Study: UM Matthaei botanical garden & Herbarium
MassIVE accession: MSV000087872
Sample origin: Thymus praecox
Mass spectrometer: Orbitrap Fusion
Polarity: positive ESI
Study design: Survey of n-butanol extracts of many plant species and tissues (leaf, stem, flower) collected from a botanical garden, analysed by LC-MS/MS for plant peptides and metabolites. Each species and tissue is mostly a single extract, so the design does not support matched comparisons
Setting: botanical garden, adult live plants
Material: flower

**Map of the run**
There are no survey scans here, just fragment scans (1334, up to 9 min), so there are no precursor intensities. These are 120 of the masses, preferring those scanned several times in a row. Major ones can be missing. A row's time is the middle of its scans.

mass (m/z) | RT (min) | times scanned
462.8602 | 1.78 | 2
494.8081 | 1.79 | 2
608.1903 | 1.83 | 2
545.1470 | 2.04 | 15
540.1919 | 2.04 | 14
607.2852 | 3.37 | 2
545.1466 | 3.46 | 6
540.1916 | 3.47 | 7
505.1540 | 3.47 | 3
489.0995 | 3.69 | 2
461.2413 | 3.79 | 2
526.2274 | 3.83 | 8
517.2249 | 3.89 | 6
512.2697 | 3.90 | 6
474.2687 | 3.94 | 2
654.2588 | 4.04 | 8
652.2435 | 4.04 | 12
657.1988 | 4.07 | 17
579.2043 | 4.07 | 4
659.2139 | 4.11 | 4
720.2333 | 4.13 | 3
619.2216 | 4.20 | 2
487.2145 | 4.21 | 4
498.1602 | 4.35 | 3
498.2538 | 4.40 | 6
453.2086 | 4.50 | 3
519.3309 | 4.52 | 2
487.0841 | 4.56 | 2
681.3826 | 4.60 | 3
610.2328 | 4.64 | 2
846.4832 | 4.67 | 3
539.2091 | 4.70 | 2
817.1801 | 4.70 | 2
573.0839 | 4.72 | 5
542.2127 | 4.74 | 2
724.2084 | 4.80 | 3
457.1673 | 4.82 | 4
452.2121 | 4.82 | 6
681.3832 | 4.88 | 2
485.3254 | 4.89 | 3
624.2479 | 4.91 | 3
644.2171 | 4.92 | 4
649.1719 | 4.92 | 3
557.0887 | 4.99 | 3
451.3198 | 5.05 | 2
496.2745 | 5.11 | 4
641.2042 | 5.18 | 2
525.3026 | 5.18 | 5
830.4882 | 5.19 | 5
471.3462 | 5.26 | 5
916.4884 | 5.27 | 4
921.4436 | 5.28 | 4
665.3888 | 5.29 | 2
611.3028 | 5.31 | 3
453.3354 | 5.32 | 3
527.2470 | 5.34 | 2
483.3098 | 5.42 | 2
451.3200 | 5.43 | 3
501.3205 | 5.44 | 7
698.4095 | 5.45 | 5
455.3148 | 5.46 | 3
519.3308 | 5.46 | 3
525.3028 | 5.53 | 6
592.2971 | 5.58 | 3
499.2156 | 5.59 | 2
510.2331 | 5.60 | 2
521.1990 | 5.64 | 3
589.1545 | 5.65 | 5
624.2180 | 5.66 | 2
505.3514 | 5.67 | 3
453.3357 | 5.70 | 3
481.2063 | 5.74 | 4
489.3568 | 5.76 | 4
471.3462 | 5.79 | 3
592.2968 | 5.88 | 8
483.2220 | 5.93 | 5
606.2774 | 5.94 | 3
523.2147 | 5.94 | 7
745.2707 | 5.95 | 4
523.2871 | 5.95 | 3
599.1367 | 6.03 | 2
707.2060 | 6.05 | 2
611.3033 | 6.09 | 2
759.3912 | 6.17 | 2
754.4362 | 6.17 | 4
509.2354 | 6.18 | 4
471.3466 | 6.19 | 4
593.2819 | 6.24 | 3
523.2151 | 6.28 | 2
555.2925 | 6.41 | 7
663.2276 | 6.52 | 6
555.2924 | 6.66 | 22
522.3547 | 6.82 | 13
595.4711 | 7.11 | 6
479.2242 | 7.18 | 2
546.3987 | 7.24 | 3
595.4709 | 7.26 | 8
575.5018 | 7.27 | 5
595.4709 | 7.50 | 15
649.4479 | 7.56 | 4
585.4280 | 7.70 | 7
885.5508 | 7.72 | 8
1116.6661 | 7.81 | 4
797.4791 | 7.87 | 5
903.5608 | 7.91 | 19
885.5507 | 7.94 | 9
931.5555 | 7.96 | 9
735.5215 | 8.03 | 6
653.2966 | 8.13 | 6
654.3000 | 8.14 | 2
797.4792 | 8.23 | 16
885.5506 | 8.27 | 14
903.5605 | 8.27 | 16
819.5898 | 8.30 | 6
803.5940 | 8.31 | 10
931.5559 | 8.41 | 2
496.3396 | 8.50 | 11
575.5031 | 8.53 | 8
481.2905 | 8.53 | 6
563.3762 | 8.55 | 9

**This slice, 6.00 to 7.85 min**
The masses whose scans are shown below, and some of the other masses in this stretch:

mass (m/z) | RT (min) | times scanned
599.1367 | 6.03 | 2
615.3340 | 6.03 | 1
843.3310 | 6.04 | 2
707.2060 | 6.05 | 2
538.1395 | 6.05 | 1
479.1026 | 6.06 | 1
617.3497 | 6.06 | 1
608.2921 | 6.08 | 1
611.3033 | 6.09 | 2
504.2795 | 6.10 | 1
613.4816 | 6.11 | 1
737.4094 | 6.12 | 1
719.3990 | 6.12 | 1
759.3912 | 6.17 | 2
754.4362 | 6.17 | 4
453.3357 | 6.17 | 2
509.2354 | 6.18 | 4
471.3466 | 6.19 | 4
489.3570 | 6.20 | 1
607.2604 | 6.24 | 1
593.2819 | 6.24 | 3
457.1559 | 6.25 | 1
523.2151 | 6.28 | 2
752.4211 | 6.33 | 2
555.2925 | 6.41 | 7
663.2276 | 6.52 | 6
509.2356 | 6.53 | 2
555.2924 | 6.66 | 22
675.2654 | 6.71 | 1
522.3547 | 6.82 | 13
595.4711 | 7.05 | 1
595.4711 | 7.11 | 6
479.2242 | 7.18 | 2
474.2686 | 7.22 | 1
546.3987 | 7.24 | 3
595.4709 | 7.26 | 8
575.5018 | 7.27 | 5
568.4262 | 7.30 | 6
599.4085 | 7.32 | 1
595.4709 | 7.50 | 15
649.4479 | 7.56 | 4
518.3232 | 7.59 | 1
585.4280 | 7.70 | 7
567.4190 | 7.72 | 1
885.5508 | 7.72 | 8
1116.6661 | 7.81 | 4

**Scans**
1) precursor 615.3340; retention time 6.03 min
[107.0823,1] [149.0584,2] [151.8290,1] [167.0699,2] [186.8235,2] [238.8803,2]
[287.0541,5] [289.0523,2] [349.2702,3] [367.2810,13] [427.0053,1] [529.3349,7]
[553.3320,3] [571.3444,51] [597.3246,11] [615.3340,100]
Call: C29H52NaO12+; most likely C29H52O12 as [M+Na]+. No structure assigned. Confidence 0.86.
Fragment ions: 615.3340: C29H52NaO12+ precursor | 597.3246: C29H50NaO11+ (loss of H2O) | 571.3444: C28H52NaO10+ (loss of CO2) | 553.3320: C28H50NaO9+ (loss of CH2O3) | 529.3349: C26H50NaO9+ (loss of C3H2O3) | 367.2810: C20H40NaO4+ | 349.2702: C20H38NaO3+ | 287.0541: C15H11O6+

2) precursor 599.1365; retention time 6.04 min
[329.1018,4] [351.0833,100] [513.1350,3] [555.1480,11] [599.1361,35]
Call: C27H28NaO14+; most likely C27H28O14 as [M+Na]+. No structure assigned. Confidence 0.99.
Fragment ions: 599.1361: C27H28NaO14+ precursor | 555.1480: C26H28NaO12+ (loss of CO2) | 351.0833: C18H16NaO6+ | 329.1018: C18H17O6+

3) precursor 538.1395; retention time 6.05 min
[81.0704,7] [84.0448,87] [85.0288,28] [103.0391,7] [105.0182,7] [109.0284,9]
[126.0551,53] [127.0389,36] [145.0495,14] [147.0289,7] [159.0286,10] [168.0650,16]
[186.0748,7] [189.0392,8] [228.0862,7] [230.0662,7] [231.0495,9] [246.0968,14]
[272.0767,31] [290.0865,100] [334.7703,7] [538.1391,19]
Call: Best ion formula, uncertain: C20H28NO16+. Confidence 0.75.
Fragment ions: 538.1391: C20H28NO16+ precursor | 290.0865: C11H16NO8+ | 272.0767: C11H14NO7+ | 246.0968: C10H16NO6+ | 231.0495: C9H11O7+ | 230.0662: C9H12NO6+ | 228.0862: C10H14NO5+ | 189.0392: C7H9O6+ | 168.0650: C8H10NO3+ | 159.0286: C6H7O5+ | 147.0289: C5H7O5+ | 145.0495: C6H9O4+ | 127.0389: C6H7O3+ | 126.0551: C6H8NO2+ | 109.0284: C6H5O2+ | 105.0182: C3H5O4+ | 103.0391: C4H7O3+ | 85.0288: C4H5O2+ | 84.0448: C4H6NO+ | 81.0704: C6H9+

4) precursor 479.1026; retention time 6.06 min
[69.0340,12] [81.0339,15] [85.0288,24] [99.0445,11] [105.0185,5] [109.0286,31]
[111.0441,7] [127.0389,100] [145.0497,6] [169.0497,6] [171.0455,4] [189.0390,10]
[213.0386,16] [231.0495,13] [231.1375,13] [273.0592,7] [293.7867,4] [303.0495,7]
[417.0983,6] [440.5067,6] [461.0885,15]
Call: C18H23O15+; most likely C18H22O15 as [M+H]+. No structure assigned. Confidence 0.73.
Fragment ions: 303.0495: C15H11O7+ | 273.0592: C11H13O8+ | 231.0495: C9H11O7+ | 213.0386: C9H9O6+ | 189.0390: C7H9O6+ | 169.0497: C8H9O4+ | 145.0497: C6H9O4+ | 127.0389: C6H7O3+ | 111.0441: C6H7O2+ | 109.0286: C6H5O2+ | 105.0185: C3H5O4+ | 99.0445: C5H7O2+ | 85.0288: C4H5O2+ | 81.0339: C5H5O+ | 69.0340: C4H5O+

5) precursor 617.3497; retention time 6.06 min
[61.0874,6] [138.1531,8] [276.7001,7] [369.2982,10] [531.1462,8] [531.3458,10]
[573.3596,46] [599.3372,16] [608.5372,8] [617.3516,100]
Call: C29H54NaO12+; most likely C29H54O12 as [M+Na]+. No structure assigned. A better scan would help confirm this. Confidence 0.82.
Fragment ions: 617.3516: C29H54NaO12+ precursor | 599.3372: C29H52NaO11+ (loss of H2O) | 573.3596: C28H54NaO10+ (loss of CO2)

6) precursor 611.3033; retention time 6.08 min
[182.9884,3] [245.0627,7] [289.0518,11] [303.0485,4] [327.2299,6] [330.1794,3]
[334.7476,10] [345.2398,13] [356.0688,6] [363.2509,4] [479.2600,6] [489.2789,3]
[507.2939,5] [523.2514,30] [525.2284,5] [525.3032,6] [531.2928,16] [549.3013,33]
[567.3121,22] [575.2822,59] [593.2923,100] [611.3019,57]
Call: C29H48NaO12+; most likely C29H48O12 as [M+Na]+. No structure assigned. Confidence 0.96. Likely class: Prenol lipids.
Fragment ions: 611.3019: C29H48NaO12+ precursor | 593.2923: C29H46NaO11+ (loss of H2O) | 567.3121: C28H48NaO10+ (loss of CO2) | 549.3013: C28H46NaO9+ (loss of CH2O3) | 531.2928: C28H44NaO8+ (loss of CH4O4) | 525.3032: C26H46NaO9+ (loss of C3H2O3) | 525.2284: C24H38NaO11+ (loss of C5H10O) | 479.2600: C24H40NaO8+ | 345.2398: C20H34NaO3+ | 289.0518: C9H14NaO9+ | 245.0627: C8H14NaO7+

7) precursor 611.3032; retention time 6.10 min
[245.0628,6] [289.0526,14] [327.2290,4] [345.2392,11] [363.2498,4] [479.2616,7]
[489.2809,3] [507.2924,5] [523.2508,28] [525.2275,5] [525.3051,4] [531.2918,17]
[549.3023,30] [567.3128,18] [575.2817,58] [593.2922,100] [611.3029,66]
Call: C29H48NaO12+; most likely C29H48O12 as [M+Na]+. No structure assigned. Confidence 0.96. Likely class: Prenol lipids.
Fragment ions: 611.3029: C29H48NaO12+ precursor | 593.2922: C29H46NaO11+ (loss of H2O) | 567.3128: C28H48NaO10+ (loss of CO2) | 549.3023: C28H46NaO9+ (loss of CH2O3) | 531.2918: C28H44NaO8+ (loss of CH4O4) | 525.2275: C24H38NaO11+ (loss of C5H10O) | 479.2616: C24H40NaO8+ | 363.2498: C20H36NaO4+ | 345.2392: C20H34NaO3+ | 327.2290: C20H32NaO2+ | 289.0526: C9H14NaO9+ | 245.0628: C8H14NaO7+

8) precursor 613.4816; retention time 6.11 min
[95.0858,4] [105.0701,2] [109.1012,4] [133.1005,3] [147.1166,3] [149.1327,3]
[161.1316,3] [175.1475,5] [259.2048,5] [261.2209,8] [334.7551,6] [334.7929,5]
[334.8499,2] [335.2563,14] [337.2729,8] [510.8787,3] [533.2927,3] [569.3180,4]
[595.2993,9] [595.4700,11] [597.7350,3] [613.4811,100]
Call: C39H65O5+; most likely C39H64O5 as [M+H]+. No structure assigned. Confidence 1.00. Likely class: Glycerolipids.
Fragment ions: 613.4811: C39H65O5+ precursor | 595.4700: C39H63O4+ (loss of H2O) | 337.2729: C21H37O3+ | 335.2563: C21H35O3+ | 261.2209: C18H29O+ | 259.2048: C18H27O+ | 175.1475: C13H19+ | 161.1316: C12H17+ | 149.1327: C11H17+ | 147.1166: C11H15+ | 133.1005: C10H13+ | 109.1012: C8H13+ | 105.0701: C8H9+ | 95.0858: C7H11+

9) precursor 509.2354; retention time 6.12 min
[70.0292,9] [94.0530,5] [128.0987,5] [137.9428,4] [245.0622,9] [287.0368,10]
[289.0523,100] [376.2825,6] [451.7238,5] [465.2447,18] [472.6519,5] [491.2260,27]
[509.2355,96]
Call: C24H38NaO10+; most likely C24H38O10 as [M+Na]+. No structure assigned. Confidence 0.96.
Fragment ions: 509.2355: C24H38NaO10+ precursor | 491.2260: C24H36NaO9+ (loss of H2O) | 465.2447: C23H38NaO8+ (loss of CO2) | 289.0523: C9H14NaO9+ | 287.0368: C9H12NaO9+ | 245.0622: C8H14NaO7+

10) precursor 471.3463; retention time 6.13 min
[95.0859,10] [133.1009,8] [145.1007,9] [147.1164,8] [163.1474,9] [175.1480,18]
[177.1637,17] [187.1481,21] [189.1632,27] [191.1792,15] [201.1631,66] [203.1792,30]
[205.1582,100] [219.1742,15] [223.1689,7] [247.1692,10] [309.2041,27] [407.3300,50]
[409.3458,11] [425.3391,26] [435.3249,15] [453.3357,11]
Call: Composition C30H47O4+; not identified further. Confidence 1.00. Likely class: Prenol lipids.
Fragment ions: 453.3357: C30H45O3+ (loss of H2O) | 435.3249: C30H43O2+ (loss of 2 H2O) | 425.3391: C29H45O2+ (loss of CH2O2) | 409.3458: C29H45O+ (loss of CH2O3) | 407.3300: C29H43O+ (loss of CH2O2 + H2O) | 247.1692: C16H23O2+ | 223.1689: C14H23O2+ | 219.1742: C15H23O+ | 205.1582: C14H21O+ | 203.1792: C15H23+ | 201.1631: C15H21+ | 191.1792: C14H23+ | 189.1632: C14H21+ | 187.1481: C14H19+ | 177.1637: C13H21+ | 175.1480: C13H19+ | 163.1474: C12H19+ | 147.1164: C11H15+ | 145.1007: C11H13+ | 133.1009: C10H13+ | 95.0859: C7H11+

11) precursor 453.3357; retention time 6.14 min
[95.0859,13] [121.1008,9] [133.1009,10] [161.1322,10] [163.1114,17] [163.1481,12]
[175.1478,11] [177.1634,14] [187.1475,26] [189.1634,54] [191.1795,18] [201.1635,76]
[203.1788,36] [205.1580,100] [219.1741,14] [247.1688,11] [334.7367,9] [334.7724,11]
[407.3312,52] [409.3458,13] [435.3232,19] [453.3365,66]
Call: Composition C30H45O3+; not identified further. Confidence 1.00.
Fragment ions: 453.3365: C30H45O3+ precursor | 435.3232: C30H43O2+ (loss of H2O) | 409.3458: C29H45O+ (loss of CO2) | 407.3312: C29H43O+ (loss of CH2O2) | 247.1688: C16H23O2+ | 219.1741: C15H23O+ | 205.1580: C14H21O+ | 203.1788: C15H23+ | 201.1635: C15H21+ | 191.1795: C14H23+ | 189.1634: C14H21+ | 187.1475: C14H19+ | 177.1634: C13H21+ | 175.1478: C13H19+ | 163.1481: C12H19+ | 163.1114: C11H15O+ | 161.1322: C12H17+ | 133.1009: C10H13+ | 121.1008: C9H13+ | 95.0859: C7H11+

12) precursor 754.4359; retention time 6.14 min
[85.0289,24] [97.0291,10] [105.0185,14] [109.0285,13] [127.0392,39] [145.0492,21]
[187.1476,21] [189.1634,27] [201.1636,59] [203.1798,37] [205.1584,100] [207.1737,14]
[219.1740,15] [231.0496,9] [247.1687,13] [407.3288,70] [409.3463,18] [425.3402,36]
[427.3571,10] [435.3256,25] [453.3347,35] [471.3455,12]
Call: C39H64NO13+; most likely C39H60O13 as [M+NH4]+. No structure assigned. Confidence 0.98. Likely class: Prenol lipids.
Fragment ions: 471.3455: C30H47O4+ | 453.3347: C30H45O3+ | 435.3256: C30H43O2+ | 427.3571: C29H47O2+ | 425.3402: C29H45O2+ | 409.3463: C29H45O+ | 407.3288: C29H43O+ | 247.1687: C16H23O2+ | 231.0496: C9H11O7+ | 219.1740: C15H23O+ | 207.1737: C14H23O+ | 205.1584: C14H21O+ | 203.1798: C15H23+ | 201.1636: C15H21+ | 189.1634: C14H21+ | 187.1476: C14H19+ | 145.0492: C6H9O4+ | 127.0392: C6H7O3+ | 109.0285: C6H5O2+ | 105.0185: C3H5O4+ | 97.0291: C5H5O2+ | 85.0289: C4H5O2+

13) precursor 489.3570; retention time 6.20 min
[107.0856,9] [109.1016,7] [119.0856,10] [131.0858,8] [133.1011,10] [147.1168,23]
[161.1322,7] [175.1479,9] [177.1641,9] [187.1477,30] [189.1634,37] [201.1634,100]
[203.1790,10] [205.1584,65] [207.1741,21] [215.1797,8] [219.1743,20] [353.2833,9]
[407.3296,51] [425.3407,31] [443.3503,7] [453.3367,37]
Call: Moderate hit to euscaphic acid, C1=C2C3C(C(=O)O)(CCC(C)C3(C)O)CCC2(C)C2(C)CCC3C(C)(C)C(O)C(O)CC3(C)C2C1; C30H48O5 as [M+H]+. The formula is firmer than the structure. The spectrum does not separate it from uncaric acid (CC1CCC2(C(=O)O)CCC3(C)C(=CCC4C5(C)CCC(O)C(C)(C)C5C(O)CC43C)C2C1(C)O).
Fragment ions: 453.3367: C30H45O3+ (loss of 2 H2O) | 443.3503: C29H47O3+ (loss of CH2O2) | 425.3407: C29H45O2+ (loss of CH2O2 + H2O) | 407.3296: C29H43O+ | 219.1743: C15H23O+ | 207.1741: C14H23O+ | 205.1584: C14H21O+ | 201.1634: C15H21+ | 189.1634: C14H21+ | 187.1477: C14H19+ | 177.1641: C13H21+ | 175.1479: C13H19+ | 161.1322: C12H17+ | 147.1168: C11H15+ | 133.1011: C10H13+ | 131.0858: C10H11+ | 119.0856: C9H11+ | 109.1016: C8H13+ | 107.0856: C8H11+

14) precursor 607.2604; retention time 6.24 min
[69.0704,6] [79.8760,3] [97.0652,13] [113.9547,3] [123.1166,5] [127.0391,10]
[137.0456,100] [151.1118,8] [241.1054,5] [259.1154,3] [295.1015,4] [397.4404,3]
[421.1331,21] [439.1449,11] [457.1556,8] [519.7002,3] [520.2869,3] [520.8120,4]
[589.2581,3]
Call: Fragments with one fitting formula: 151.1118 C10H15O+, 137.0456 C5H5N4O+, 127.0391 C6H7O3+, 123.1166 C9H15+, 97.0652 C6H9O+, 69.0704 C5H9+. Ranked ion formulas (unconfirmed): C28H47O10S2+, score 0.08. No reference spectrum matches.

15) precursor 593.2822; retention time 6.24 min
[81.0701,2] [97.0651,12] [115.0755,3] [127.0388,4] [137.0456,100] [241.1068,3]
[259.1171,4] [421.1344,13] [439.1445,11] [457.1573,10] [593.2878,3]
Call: Fragments with one fitting formula: 137.0456 C5H5N4O+, 97.0651 C6H9O+. No confident formula. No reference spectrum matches.

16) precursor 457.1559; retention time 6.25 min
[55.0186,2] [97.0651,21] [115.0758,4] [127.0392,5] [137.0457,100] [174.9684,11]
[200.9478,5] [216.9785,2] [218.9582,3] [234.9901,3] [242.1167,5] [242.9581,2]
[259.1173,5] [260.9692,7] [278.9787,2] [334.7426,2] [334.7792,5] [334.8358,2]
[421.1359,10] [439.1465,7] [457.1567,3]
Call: C18H25N4O10+; most likely C18H24N4O10 as [M+H]+. No structure assigned. Confidence 0.71.
Fragment ions: 457.1567: C18H25N4O10+ precursor | 439.1465: C18H23N4O9+ (loss of H2O) | 421.1359: C18H21N4O8+ (loss of 2 H2O) | 242.1167: C15H16NO2+ | 137.0457: C5H5N4O+ | 127.0392: C6H7O3+ | 115.0758: C6H11O2+ | 97.0651: C6H9O+

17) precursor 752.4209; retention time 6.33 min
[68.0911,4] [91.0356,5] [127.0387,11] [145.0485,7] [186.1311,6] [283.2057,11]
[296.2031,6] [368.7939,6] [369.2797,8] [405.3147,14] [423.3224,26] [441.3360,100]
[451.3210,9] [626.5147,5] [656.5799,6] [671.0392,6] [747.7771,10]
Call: Best ion formula, uncertain: C39H62NO13+. This ion alone may not settle the call. Confidence 0.71.
Fragment ions: 451.3210: C30H43O3+ | 441.3360: C29H45O3+ | 405.3147: C29H41O+ | 369.2797: C25H37O2+ | 283.2057: C20H27O+ | 145.0485: C6H9O4+ | 127.0387: C6H7O3+

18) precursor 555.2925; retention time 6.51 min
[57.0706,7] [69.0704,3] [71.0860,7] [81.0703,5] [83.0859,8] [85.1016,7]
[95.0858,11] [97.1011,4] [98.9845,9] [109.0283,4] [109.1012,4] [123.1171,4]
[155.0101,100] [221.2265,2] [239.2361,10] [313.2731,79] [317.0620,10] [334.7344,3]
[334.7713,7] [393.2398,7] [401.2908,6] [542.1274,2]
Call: Probably LPI 16:0, C25H49O12P, as [M+H-H2O]+. Confidence 0.72.
Fragment ions: 401.2908: C22H41O6+ | 393.2398: C19H38O6P+ | 317.0620: C9H18O10P+ | 313.2731: C19H37O3+ | 239.2361: C16H31O+ | 155.0101: C3H8O5P+ | 98.9845: H4O4P+ | 95.0858: C7H11+ | 85.1016: C6H13+ | 83.0859: C6H11+ | 81.0703: C6H9+ | 71.0860: C5H11+ | 57.0706: C4H9+

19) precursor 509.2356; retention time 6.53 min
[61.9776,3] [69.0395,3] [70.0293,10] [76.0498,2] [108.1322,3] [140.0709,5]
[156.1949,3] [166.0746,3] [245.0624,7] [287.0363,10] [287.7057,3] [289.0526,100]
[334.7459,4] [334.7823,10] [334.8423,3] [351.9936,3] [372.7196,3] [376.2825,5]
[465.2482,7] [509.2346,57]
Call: Best ion formula, uncertain: C24H38NaO10+. A better scan would help confirm this. Confidence 0.76.
Fragment ions: 509.2346: C24H38NaO10+ precursor | 289.0526: C9H14NaO9+ | 287.0363: C9H12NaO9+ | 245.0624: C8H14NaO7+

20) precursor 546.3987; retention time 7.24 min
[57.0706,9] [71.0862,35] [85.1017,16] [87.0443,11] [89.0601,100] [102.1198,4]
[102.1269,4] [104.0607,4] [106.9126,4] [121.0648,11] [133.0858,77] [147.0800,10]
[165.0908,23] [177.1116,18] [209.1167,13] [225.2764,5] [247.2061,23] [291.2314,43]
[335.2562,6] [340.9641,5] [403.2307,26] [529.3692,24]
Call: Tentatively CCCCCCCCCc1ccc(OCCOCCOCCOCCOCCOCCOCCO)cc1 (C29H52O8, [M+NH4]+). Confidence 0.55. Likely class: Phenol ethers.
Possible structures for C29H52O8 [M+NH4]+ (probability): CCCCCCCCCc1ccc(OCCOCCOCCOCCOCCOCCOCCO)cc1: 55% | CCCCCCC(C)(C)c1ccc(OCCOCCOCCOCCOCCOCCOCCO)cc1: 9% | CCC(C)CCC(CC)c1ccc(OCCOCCOCCOCCOCCOCCOCCO)cc1: 4% | other: 32%
Fragment ions: 403.2307: C20H35O8+ | 291.2314: C19H31O2+ | 247.2061: C17H27O+ | 209.1167: C12H17O3+ | 165.0908: C10H13O2+ | 147.0800: C10H11O+ | 121.0648: C8H9O+ | 87.0443: C4H7O2+ | 85.1017: C6H13+ | 71.0862: C5H11+ | 57.0706: C4H9+

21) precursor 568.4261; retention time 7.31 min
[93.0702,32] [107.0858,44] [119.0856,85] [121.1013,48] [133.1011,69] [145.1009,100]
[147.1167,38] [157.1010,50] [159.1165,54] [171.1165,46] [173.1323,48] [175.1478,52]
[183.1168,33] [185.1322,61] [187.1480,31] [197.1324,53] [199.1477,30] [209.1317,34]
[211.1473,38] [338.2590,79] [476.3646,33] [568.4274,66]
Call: Fragments with one fitting formula: 173.1323 C13H17+, 171.1165 C13H15+, 159.1165 C12H15+, 157.1010 C12H13+, 147.1167 C11H15+, 145.1009 C11H13+, 133.1011 C10H13+, 121.1013 C9H13+, 119.0856 C9H11+, 107.0858 C8H11+, 93.0702 C7H9+. Ranked ion formulas (unconfirmed): C38H54N3O+, score 0.16. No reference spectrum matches.

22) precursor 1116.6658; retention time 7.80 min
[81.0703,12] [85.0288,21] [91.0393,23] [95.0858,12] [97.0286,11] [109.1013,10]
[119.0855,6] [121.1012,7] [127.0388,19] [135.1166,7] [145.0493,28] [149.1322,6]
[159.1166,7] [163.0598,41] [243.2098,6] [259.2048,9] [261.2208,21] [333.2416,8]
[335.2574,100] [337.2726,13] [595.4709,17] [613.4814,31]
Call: Fragments with one fitting formula: 159.1166 C12H15+, 149.1322 C11H17+, 135.1166 C10H15+, 127.0388 C6H7O3+, 121.1012 C9H13+, 119.0855 C9H11+, 109.1013 C8H13+, 97.0286 C5H5O2+, 95.0858 C7H11+, 91.0393 C3H7O3+, 85.0288 C4H5O2+, 81.0703 C6H9+. No confident formula. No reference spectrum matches.

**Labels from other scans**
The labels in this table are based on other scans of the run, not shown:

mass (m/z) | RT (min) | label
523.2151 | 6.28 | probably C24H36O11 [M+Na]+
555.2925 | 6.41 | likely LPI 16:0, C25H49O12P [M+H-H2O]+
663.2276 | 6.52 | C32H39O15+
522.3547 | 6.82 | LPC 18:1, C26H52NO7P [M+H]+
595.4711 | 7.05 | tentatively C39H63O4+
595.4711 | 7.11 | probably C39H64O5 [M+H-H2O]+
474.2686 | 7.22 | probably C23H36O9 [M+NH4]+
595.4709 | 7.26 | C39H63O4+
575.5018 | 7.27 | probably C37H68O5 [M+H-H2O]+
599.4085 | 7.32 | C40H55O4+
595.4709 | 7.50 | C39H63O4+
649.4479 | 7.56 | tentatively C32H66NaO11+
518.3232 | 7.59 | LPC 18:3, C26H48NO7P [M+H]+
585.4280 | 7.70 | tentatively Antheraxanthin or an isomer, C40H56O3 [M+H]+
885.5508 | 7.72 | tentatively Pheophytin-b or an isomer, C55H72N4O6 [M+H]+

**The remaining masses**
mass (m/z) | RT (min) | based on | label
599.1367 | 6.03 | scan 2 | probably C27H28O14 [M+Na]+
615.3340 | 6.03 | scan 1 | probably C29H52O12 [M+Na]+
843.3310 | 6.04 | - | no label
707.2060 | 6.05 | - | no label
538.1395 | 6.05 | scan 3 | tentatively C20H28NO16+
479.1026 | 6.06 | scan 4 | probably C18H22O15 [M+H]+
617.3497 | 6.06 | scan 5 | probably C29H54O12 [M+Na]+
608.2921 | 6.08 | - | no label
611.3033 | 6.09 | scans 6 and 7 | probably C29H48O12 [M+Na]+
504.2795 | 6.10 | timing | probably [M+NH4]+ of the molecule that gives 509.2354 (C24H38O10)
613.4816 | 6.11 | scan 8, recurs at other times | probably C39H64O5 [M+H]+ (perhaps background, or a peak's tail)
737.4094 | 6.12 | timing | probably [M+H]+ of the molecule that gives 754.4362 (C39H60O13)
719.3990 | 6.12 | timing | probably [M+H-H2O]+ of the molecule that gives 754.4362 (C39H60O13)
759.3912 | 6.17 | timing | probably [M+Na]+ of the molecule that gives 754.4362 (C39H60O13)
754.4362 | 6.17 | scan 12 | probably C39H60O13 [M+NH4]+
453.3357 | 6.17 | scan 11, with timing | probably [M+H-2H2O]+ of the molecule that gives 489.3570 (tentatively euscaphic acid or an isomer)
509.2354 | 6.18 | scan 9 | probably C24H38O10 [M+Na]+
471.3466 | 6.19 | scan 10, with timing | probably [M+H-H2O]+ of the molecule that gives 489.3570 (tentatively euscaphic acid or an isomer)
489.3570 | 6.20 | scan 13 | tentatively euscaphic acid or an isomer, C30H48O5 [M+H]+
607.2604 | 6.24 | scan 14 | no label
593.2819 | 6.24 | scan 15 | no label
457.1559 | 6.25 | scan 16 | probably C18H24N4O10 [M+H]+
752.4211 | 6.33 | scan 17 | tentatively C39H62NO13+
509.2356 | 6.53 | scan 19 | tentatively C24H38NaO10+
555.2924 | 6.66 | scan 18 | likely LPI 16:0, C25H49O12P [M+H-H2O]+
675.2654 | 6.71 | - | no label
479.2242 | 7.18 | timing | probably [M+Na]+ of the molecule that gives 474.2686 (C23H36O9)
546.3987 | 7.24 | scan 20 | tentatively CCCCCCCCCc1ccc(OCCOCCOCCOCCOCCOCCOCCO)cc1, C29H52O8 [M+NH4]+, usually a lab contaminant
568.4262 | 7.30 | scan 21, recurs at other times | no label (perhaps background, or a peak's tail)
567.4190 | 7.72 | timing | probably [M+H-H2O]+ of the molecule that gives 585.4280 (tentatively Antheraxanthin or an isomer)
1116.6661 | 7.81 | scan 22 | no label

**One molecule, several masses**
- At 6.17 min, 4 masses probably come from one molecule, C39H60O13: 754.4362 [M+NH4]+, 737.4094 [M+H]+, 759.3912 [M+Na]+ and 719.3990 [M+H-H2O]+.
- At 6.18 min, 2 masses probably come from one molecule, C24H38O10: 509.2354 [M+Na]+ and 504.2795 [M+NH4]+.
- At 6.20 min, 3 masses probably come from one molecule, tentatively euscaphic acid or an isomer (C30H48O5): 489.3570 [M+H]+, 471.3466 [M+H-H2O]+ and 453.3357 [M+H-2H2O]+.
- At 7.22 min, 2 masses probably come from one molecule, C23H36O9: 474.2686 [M+NH4]+ and 479.2242 [M+Na]+.
- At 7.70 min, 2 masses probably come from one molecule, tentatively Antheraxanthin or an isomer (C40H56O3): 585.4280 [M+H]+ and 567.4190 [M+H-H2O]+.